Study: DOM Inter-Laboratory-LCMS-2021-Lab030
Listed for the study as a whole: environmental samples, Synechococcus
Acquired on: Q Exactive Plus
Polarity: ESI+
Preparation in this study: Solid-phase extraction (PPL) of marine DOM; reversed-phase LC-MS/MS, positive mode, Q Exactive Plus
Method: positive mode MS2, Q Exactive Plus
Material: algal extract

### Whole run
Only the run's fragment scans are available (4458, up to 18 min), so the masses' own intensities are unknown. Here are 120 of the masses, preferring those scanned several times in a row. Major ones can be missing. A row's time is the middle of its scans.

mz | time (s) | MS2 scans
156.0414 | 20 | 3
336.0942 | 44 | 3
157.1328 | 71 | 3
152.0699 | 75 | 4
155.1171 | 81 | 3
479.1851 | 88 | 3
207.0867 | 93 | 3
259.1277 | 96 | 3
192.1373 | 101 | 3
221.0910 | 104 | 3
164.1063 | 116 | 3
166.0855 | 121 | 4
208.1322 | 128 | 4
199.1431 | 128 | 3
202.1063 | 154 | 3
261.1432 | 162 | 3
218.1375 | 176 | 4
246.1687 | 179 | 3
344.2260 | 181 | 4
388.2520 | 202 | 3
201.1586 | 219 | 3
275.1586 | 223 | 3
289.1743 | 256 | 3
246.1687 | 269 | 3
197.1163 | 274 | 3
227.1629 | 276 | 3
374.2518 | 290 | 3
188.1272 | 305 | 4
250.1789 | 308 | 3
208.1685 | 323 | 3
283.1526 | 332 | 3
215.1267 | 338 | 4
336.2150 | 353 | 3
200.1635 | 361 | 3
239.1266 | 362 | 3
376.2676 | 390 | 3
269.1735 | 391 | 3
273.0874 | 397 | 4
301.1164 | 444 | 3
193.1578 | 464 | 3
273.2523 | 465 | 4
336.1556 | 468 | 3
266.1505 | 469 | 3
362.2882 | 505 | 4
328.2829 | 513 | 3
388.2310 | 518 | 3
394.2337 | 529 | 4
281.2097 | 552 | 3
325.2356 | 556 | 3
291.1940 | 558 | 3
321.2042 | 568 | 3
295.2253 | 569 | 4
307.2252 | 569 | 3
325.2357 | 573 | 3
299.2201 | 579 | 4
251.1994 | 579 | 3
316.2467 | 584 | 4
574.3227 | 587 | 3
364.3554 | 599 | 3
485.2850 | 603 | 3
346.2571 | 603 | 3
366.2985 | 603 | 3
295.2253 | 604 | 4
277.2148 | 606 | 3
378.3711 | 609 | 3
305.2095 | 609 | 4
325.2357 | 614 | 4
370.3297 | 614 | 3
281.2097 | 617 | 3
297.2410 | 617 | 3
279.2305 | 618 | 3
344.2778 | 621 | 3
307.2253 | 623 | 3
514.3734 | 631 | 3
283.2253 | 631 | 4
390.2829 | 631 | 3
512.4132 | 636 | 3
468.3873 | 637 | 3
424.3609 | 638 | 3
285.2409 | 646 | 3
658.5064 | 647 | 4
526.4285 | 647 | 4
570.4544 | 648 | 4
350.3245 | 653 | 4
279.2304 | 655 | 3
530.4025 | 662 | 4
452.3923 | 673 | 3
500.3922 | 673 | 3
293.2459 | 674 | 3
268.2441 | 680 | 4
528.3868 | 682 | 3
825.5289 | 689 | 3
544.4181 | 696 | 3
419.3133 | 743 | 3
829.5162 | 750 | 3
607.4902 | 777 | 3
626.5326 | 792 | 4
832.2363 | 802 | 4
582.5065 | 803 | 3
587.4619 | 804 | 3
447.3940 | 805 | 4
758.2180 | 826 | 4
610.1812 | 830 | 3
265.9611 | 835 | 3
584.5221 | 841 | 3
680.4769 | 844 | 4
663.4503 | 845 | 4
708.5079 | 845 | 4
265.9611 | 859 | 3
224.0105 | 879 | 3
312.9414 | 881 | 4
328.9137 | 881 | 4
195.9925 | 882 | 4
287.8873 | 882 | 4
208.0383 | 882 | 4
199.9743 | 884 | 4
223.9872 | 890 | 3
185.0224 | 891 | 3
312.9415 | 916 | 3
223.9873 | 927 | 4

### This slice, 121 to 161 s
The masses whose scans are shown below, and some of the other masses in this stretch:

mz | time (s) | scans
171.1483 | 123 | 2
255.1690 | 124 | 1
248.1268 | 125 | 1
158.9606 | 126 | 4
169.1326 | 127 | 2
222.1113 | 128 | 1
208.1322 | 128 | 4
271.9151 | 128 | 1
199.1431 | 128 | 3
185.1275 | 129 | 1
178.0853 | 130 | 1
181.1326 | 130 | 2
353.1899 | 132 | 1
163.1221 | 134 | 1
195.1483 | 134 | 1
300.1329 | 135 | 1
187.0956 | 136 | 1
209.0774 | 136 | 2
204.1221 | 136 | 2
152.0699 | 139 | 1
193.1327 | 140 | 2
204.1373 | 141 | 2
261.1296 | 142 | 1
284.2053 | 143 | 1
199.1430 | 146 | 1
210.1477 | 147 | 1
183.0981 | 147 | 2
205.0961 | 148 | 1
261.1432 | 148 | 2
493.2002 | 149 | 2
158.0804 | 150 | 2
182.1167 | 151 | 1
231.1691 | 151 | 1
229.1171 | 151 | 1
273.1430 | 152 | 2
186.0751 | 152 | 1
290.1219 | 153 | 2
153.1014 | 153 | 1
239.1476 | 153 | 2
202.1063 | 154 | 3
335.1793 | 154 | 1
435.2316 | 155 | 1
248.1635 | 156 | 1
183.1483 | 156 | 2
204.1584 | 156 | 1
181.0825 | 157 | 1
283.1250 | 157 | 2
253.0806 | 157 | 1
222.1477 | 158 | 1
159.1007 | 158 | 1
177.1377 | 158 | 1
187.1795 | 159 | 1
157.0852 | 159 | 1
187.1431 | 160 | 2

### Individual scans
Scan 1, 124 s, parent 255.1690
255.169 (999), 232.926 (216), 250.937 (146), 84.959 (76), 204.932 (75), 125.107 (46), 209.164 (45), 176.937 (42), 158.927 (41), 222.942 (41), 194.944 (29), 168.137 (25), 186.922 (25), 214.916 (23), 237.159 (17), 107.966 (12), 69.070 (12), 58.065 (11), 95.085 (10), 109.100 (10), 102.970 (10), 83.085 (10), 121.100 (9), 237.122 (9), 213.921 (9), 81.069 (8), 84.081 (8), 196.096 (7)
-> Tentative composition C13H23N2O3+. This ion alone may not settle the call.

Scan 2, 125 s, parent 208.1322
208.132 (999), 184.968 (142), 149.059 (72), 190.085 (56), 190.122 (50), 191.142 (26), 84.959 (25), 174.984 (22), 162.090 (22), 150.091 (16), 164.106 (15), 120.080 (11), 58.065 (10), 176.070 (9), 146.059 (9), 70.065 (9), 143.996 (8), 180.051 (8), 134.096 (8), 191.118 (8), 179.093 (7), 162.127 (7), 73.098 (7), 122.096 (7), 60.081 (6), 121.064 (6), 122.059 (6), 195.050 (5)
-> Tentative composition C12H18NO2+.

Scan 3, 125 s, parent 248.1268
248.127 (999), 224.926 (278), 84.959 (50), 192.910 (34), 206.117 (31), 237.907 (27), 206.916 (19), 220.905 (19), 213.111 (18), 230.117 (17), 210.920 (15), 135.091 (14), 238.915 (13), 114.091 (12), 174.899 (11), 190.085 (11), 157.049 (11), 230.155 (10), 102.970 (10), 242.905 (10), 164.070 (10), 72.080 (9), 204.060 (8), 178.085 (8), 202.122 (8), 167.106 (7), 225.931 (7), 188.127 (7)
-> Tentative composition C14H18NO3+. This scan alone may not settle the call.

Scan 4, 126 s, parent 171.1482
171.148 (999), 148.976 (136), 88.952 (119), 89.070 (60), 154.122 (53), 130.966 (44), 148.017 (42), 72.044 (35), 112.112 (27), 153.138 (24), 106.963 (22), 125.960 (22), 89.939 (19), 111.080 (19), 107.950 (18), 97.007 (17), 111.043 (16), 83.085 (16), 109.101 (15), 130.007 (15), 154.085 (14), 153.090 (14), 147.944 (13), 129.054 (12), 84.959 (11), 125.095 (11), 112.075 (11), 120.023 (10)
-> Tentative composition C9H19N2O+.

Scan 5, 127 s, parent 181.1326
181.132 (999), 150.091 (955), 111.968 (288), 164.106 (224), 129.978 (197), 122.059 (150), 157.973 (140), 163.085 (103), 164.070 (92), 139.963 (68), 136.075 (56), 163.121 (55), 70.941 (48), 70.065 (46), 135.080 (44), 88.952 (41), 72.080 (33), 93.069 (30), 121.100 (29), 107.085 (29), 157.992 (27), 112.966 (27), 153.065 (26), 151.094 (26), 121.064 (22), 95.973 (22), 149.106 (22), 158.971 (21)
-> Likely formula C10H16N2O ([M+H]+, ion C10H17N2O+). (p = 0.82).
Peaks: 70.065 = C4H8N+; 122.059 = C7H8NO+; 135.080 = C9H11O+; 136.075 = C8H10NO+; 150.091 = C9H12NO+; 163.121 = C10H15N2+; 164.106 = C10H14NO+; 181.132 = precursor

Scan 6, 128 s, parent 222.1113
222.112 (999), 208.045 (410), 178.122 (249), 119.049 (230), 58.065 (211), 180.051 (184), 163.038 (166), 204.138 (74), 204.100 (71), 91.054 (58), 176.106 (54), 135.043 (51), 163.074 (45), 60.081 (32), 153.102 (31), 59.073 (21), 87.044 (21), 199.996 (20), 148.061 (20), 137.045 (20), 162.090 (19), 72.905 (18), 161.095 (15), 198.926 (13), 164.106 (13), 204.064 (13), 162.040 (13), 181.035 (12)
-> Likely formula C12H15NO3 ([M+H]+, ion C12H16NO3+). (p = 0.85).
Peaks: 58.065 = C3H8N+; 60.081 = C3H10N+; 87.044 = C4H7O2+; 91.054 = C7H7+; 119.049 = C8H7O+; 135.043 = C8H7O2+; 162.090 = C10H12NO+; 163.038 = C9H7O3+; 163.074 = C10H11O2+; 176.106 = C11H14NO+; 178.122 = C11H16NO+; 222.112 = precursor

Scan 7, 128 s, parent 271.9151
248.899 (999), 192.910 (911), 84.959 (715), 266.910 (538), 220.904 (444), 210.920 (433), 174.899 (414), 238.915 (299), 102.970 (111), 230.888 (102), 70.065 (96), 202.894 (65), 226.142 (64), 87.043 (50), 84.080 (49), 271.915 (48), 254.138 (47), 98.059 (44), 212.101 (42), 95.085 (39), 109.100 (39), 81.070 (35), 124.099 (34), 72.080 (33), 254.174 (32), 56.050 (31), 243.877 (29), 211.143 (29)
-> Likely inorganic or metal-containing ion. (p = 0.80)

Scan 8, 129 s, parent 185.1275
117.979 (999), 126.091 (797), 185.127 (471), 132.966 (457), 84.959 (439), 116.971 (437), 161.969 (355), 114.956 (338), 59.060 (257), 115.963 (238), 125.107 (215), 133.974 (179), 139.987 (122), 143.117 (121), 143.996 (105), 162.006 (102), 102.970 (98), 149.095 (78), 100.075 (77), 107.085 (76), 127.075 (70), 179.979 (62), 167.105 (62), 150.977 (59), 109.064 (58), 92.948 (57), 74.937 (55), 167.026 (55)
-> Tentative composition C9H17N2O2+. Much of the strong signal is not assigned to this ion.

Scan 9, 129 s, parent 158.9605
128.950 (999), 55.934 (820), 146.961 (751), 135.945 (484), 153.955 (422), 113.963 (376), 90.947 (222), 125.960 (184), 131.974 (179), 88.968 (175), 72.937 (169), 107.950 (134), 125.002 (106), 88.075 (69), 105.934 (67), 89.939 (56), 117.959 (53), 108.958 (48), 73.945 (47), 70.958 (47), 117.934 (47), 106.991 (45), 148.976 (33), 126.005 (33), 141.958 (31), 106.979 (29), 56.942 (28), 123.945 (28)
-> Likely inorganic or metal-containing ion. (p = 0.80)

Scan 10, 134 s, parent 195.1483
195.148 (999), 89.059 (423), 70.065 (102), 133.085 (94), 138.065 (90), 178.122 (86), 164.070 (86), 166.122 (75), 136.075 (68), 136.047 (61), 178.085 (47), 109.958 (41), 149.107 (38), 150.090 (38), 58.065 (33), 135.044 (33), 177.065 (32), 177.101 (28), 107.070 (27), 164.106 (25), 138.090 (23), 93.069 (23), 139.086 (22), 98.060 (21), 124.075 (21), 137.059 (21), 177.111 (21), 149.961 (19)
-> Tentative composition C11H19N2O+. This ion alone may not settle the call.

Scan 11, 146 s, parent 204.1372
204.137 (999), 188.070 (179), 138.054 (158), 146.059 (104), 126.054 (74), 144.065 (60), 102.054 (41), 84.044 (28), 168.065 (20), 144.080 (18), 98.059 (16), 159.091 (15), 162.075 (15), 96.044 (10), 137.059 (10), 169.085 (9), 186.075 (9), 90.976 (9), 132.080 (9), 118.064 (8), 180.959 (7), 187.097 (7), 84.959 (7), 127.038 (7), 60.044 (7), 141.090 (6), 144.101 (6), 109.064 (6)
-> Tentative composition C13H18NO+. This ion alone may not settle the call.

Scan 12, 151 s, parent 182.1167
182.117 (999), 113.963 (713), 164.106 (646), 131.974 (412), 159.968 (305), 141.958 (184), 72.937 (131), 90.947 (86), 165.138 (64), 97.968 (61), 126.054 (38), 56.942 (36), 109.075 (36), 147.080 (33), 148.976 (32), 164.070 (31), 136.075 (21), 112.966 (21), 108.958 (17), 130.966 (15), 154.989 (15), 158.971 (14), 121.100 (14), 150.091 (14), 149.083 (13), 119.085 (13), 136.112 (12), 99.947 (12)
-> Tentative composition C10H16NO2+. Much of the strong signal is not assigned to this ion.

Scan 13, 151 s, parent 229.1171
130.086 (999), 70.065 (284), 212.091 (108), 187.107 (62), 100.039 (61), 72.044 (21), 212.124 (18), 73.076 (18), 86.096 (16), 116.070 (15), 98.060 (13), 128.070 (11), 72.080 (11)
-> Tentatively methyl 1-(2-acetamidoacetyl)pyrrolidine-2-carboxylate, COC(=O)C1CCCN1C(=O)CNC(C)=O or a related isomer (C10H16N2O4, [M+H]+). (p = 0.51). Likely class: Carboxylic acids and derivatives.
Peaks: 70.065 = C4H8N+; 100.039 = C4H6NO2+; 130.086 = C6H12NO2+; 187.107 = C8H15N2O3+; 212.091 = C10H14NO4+
Structure candidates for C10H16N2O4 [M+H]+, most likely first: methyl 1-(2-acetamidoacetyl)pyrrolidine-2-carboxylate, COC(=O)C1CCCN1C(=O)CNC(C)=O: 0.36; none of these: 0.64

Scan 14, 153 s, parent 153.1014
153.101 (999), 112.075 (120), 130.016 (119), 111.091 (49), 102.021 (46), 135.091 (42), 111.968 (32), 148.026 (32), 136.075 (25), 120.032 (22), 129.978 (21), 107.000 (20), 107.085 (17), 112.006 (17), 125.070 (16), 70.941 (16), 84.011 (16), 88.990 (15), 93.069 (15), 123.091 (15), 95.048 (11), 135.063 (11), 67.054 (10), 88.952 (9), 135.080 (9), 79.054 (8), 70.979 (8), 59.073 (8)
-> Tentative composition C8H13N2O+.

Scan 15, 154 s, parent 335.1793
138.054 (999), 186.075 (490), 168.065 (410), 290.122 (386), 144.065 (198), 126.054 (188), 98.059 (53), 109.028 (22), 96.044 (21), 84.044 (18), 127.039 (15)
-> Tentative composition C14H27N2O7+. (p = 0.77). Likely class: Organooxygen compounds.
Peaks: 98.059 = C5H8NO+; 126.054 = C6H8NO2+; 138.054 = C7H8NO2+; 144.065 = C6H10NO3+; 168.065 = C8H10NO3+; 186.075 = C8H12NO4+; 290.122 = C12H20NO7+

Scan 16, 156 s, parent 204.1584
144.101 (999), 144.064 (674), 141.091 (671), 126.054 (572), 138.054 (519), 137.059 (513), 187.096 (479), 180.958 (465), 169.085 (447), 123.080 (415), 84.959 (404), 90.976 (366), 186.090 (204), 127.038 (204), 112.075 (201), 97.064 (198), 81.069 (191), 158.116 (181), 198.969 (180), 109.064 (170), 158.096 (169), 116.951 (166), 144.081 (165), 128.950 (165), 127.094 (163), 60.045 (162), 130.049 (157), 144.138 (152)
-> Tentative composition C10H22NO3+.

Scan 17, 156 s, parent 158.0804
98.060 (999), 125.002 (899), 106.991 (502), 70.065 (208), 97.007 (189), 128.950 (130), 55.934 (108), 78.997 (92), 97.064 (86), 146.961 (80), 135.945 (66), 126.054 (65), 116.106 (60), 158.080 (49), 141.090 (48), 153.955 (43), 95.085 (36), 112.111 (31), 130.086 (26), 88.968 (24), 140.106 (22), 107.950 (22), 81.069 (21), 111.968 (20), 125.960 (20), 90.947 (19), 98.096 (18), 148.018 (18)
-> Likely formula C7H11NO3 ([M+H]+, ion C7H12NO3+). Much of the strong signal is not assigned to this ion.

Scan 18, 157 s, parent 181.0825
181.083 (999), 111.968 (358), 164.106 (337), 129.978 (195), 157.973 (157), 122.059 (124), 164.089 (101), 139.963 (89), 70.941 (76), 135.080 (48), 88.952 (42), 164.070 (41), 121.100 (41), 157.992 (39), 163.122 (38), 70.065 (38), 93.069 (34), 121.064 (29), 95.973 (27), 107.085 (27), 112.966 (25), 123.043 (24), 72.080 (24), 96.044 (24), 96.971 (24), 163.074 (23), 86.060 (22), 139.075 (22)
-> Small ions: 139.075 C8H11O2+, 123.043 C7H7O2+, 122.059 C7H8NO+.

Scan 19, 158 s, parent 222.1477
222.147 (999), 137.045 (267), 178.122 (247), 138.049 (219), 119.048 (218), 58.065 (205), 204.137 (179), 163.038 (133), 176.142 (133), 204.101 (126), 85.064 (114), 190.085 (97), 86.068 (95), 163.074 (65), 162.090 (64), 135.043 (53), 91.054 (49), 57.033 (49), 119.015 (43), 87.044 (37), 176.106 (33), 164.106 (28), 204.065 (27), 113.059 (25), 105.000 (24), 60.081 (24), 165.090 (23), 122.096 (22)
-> Tentative composition C13H20NO2+. (p = 0.65).
Peaks: 57.033 = C3H5O+; 58.065 = C3H8N+; 60.081 = C3H10N+; 85.064 = C5H9O+; 87.044 = C4H7O2+; 91.054 = C7H7+; 113.059 = C6H9O2+; 119.048 = C8H7O+; 122.096 = C8H12N+; 135.043 = C8H7O2+; 162.090 = C10H12NO+; 163.074 = C10H11O2+; 164.106 = C10H14NO+; 165.090 = C10H13O2+; 176.106 = C11H14NO+; 176.142 = C12H18N+; 178.122 = C11H16NO+; 204.137 = C13H18NO+; 222.147 = precursor

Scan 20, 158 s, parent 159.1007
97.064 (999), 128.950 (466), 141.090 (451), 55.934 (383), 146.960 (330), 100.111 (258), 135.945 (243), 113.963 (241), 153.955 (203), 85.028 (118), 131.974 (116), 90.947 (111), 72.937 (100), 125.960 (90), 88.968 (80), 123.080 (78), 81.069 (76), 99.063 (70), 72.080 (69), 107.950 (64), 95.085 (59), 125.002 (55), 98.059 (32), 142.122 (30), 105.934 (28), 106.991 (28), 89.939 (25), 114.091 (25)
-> Ion formula C8H15O3+; adduct and structure open. Much of the strong signal is not assigned to this ion.

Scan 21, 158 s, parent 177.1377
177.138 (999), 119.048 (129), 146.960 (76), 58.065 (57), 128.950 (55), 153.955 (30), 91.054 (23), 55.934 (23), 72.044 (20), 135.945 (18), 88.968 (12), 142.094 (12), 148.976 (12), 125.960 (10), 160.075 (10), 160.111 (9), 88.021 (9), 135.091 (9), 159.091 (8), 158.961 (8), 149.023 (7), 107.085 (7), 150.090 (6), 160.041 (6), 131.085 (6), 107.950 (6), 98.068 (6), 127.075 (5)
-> Small ions: 160.111 C11H14N+, 135.091 C8H11N2+, 107.085 C8H11+, 91.054 C7H7+, 58.065 C3H8N+.

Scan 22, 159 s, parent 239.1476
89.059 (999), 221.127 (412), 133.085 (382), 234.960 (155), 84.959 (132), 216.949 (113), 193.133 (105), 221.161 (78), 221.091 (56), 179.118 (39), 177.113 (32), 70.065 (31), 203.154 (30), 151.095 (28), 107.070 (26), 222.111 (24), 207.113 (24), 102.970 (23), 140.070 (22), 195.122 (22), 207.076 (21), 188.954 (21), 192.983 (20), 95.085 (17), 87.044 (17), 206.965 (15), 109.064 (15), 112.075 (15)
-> Small ions: 133.085 C6H13O3+, 89.059 C4H9O2+.

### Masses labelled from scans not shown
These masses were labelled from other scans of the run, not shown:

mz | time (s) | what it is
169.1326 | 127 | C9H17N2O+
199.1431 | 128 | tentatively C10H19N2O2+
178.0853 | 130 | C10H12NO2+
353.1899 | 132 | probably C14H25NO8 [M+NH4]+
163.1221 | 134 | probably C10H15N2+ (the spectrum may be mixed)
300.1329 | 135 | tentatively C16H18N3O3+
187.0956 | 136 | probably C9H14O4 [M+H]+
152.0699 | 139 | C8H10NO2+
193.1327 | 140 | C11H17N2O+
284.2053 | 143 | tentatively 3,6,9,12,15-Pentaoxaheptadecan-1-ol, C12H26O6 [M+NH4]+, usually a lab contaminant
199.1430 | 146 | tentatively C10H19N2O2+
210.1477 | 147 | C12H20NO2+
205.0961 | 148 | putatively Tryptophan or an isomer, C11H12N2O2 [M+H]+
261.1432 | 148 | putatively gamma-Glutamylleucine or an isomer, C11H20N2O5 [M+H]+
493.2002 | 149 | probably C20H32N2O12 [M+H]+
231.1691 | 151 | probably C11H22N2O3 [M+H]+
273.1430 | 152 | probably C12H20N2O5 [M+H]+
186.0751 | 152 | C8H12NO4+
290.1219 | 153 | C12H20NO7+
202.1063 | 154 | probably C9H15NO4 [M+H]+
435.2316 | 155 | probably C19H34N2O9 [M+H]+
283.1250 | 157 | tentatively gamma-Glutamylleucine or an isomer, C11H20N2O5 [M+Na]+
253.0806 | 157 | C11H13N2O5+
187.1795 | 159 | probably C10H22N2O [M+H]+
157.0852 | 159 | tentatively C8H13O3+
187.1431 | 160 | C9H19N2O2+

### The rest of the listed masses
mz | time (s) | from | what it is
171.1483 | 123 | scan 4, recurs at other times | tentatively C9H19N2O+ (perhaps background, or a peak's tail)
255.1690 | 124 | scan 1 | tentatively C13H23N2O3+
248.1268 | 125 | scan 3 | tentatively C14H18NO3+
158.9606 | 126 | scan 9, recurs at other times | probably an inorganic or metal-containing ion (perhaps background, or a peak's tail)
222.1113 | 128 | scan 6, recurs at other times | probably C12H15NO3 [M+H]+ (perhaps background, or a peak's tail)
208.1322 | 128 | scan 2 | tentatively C12H18NO2+
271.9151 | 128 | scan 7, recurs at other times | probably an inorganic or metal-containing ion (perhaps background, or a peak's tail)
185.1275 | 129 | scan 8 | tentatively C9H17N2O2+ (the spectrum may be mixed)
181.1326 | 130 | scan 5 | probably C10H16N2O [M+H]+
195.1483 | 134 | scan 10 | tentatively C11H19N2O+
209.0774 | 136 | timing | probably [M+Na]+ of the molecule that gives 187.0956 (C9H14O4)
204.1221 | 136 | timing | probably [M+NH4]+ of the molecule that gives 187.0956 (C9H14O4)
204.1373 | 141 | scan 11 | tentatively C13H18NO+
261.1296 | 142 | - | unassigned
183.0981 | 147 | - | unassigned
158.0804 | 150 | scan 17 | probably C7H11NO3 [M+H]+ (the spectrum may be mixed)
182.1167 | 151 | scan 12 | tentatively C10H16NO2+ (the spectrum may be mixed)
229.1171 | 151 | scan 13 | tentatively methyl 1-(2-acetamidoacetyl)pyrrolidine-2-carboxylate or an isomer, C10H16N2O4 [M+H]+
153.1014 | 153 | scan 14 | tentatively C8H13N2O+
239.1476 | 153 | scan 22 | unassigned
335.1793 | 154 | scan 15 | tentatively C14H27N2O7+
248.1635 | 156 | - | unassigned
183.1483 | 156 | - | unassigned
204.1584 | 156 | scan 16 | tentatively C10H22NO3+
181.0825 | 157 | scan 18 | unassigned
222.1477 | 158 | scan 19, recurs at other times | tentatively C13H20NO2+ (perhaps background, or a peak's tail)
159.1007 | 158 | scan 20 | probably C8H15O3+ (the spectrum may be mixed)
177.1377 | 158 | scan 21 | unassigned

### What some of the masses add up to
- At 136 s, 3 masses probably come from one molecule, C9H14O4: 187.0956 [M+H]+, 209.0774 [M+Na]+ and 204.1221 [M+NH4]+.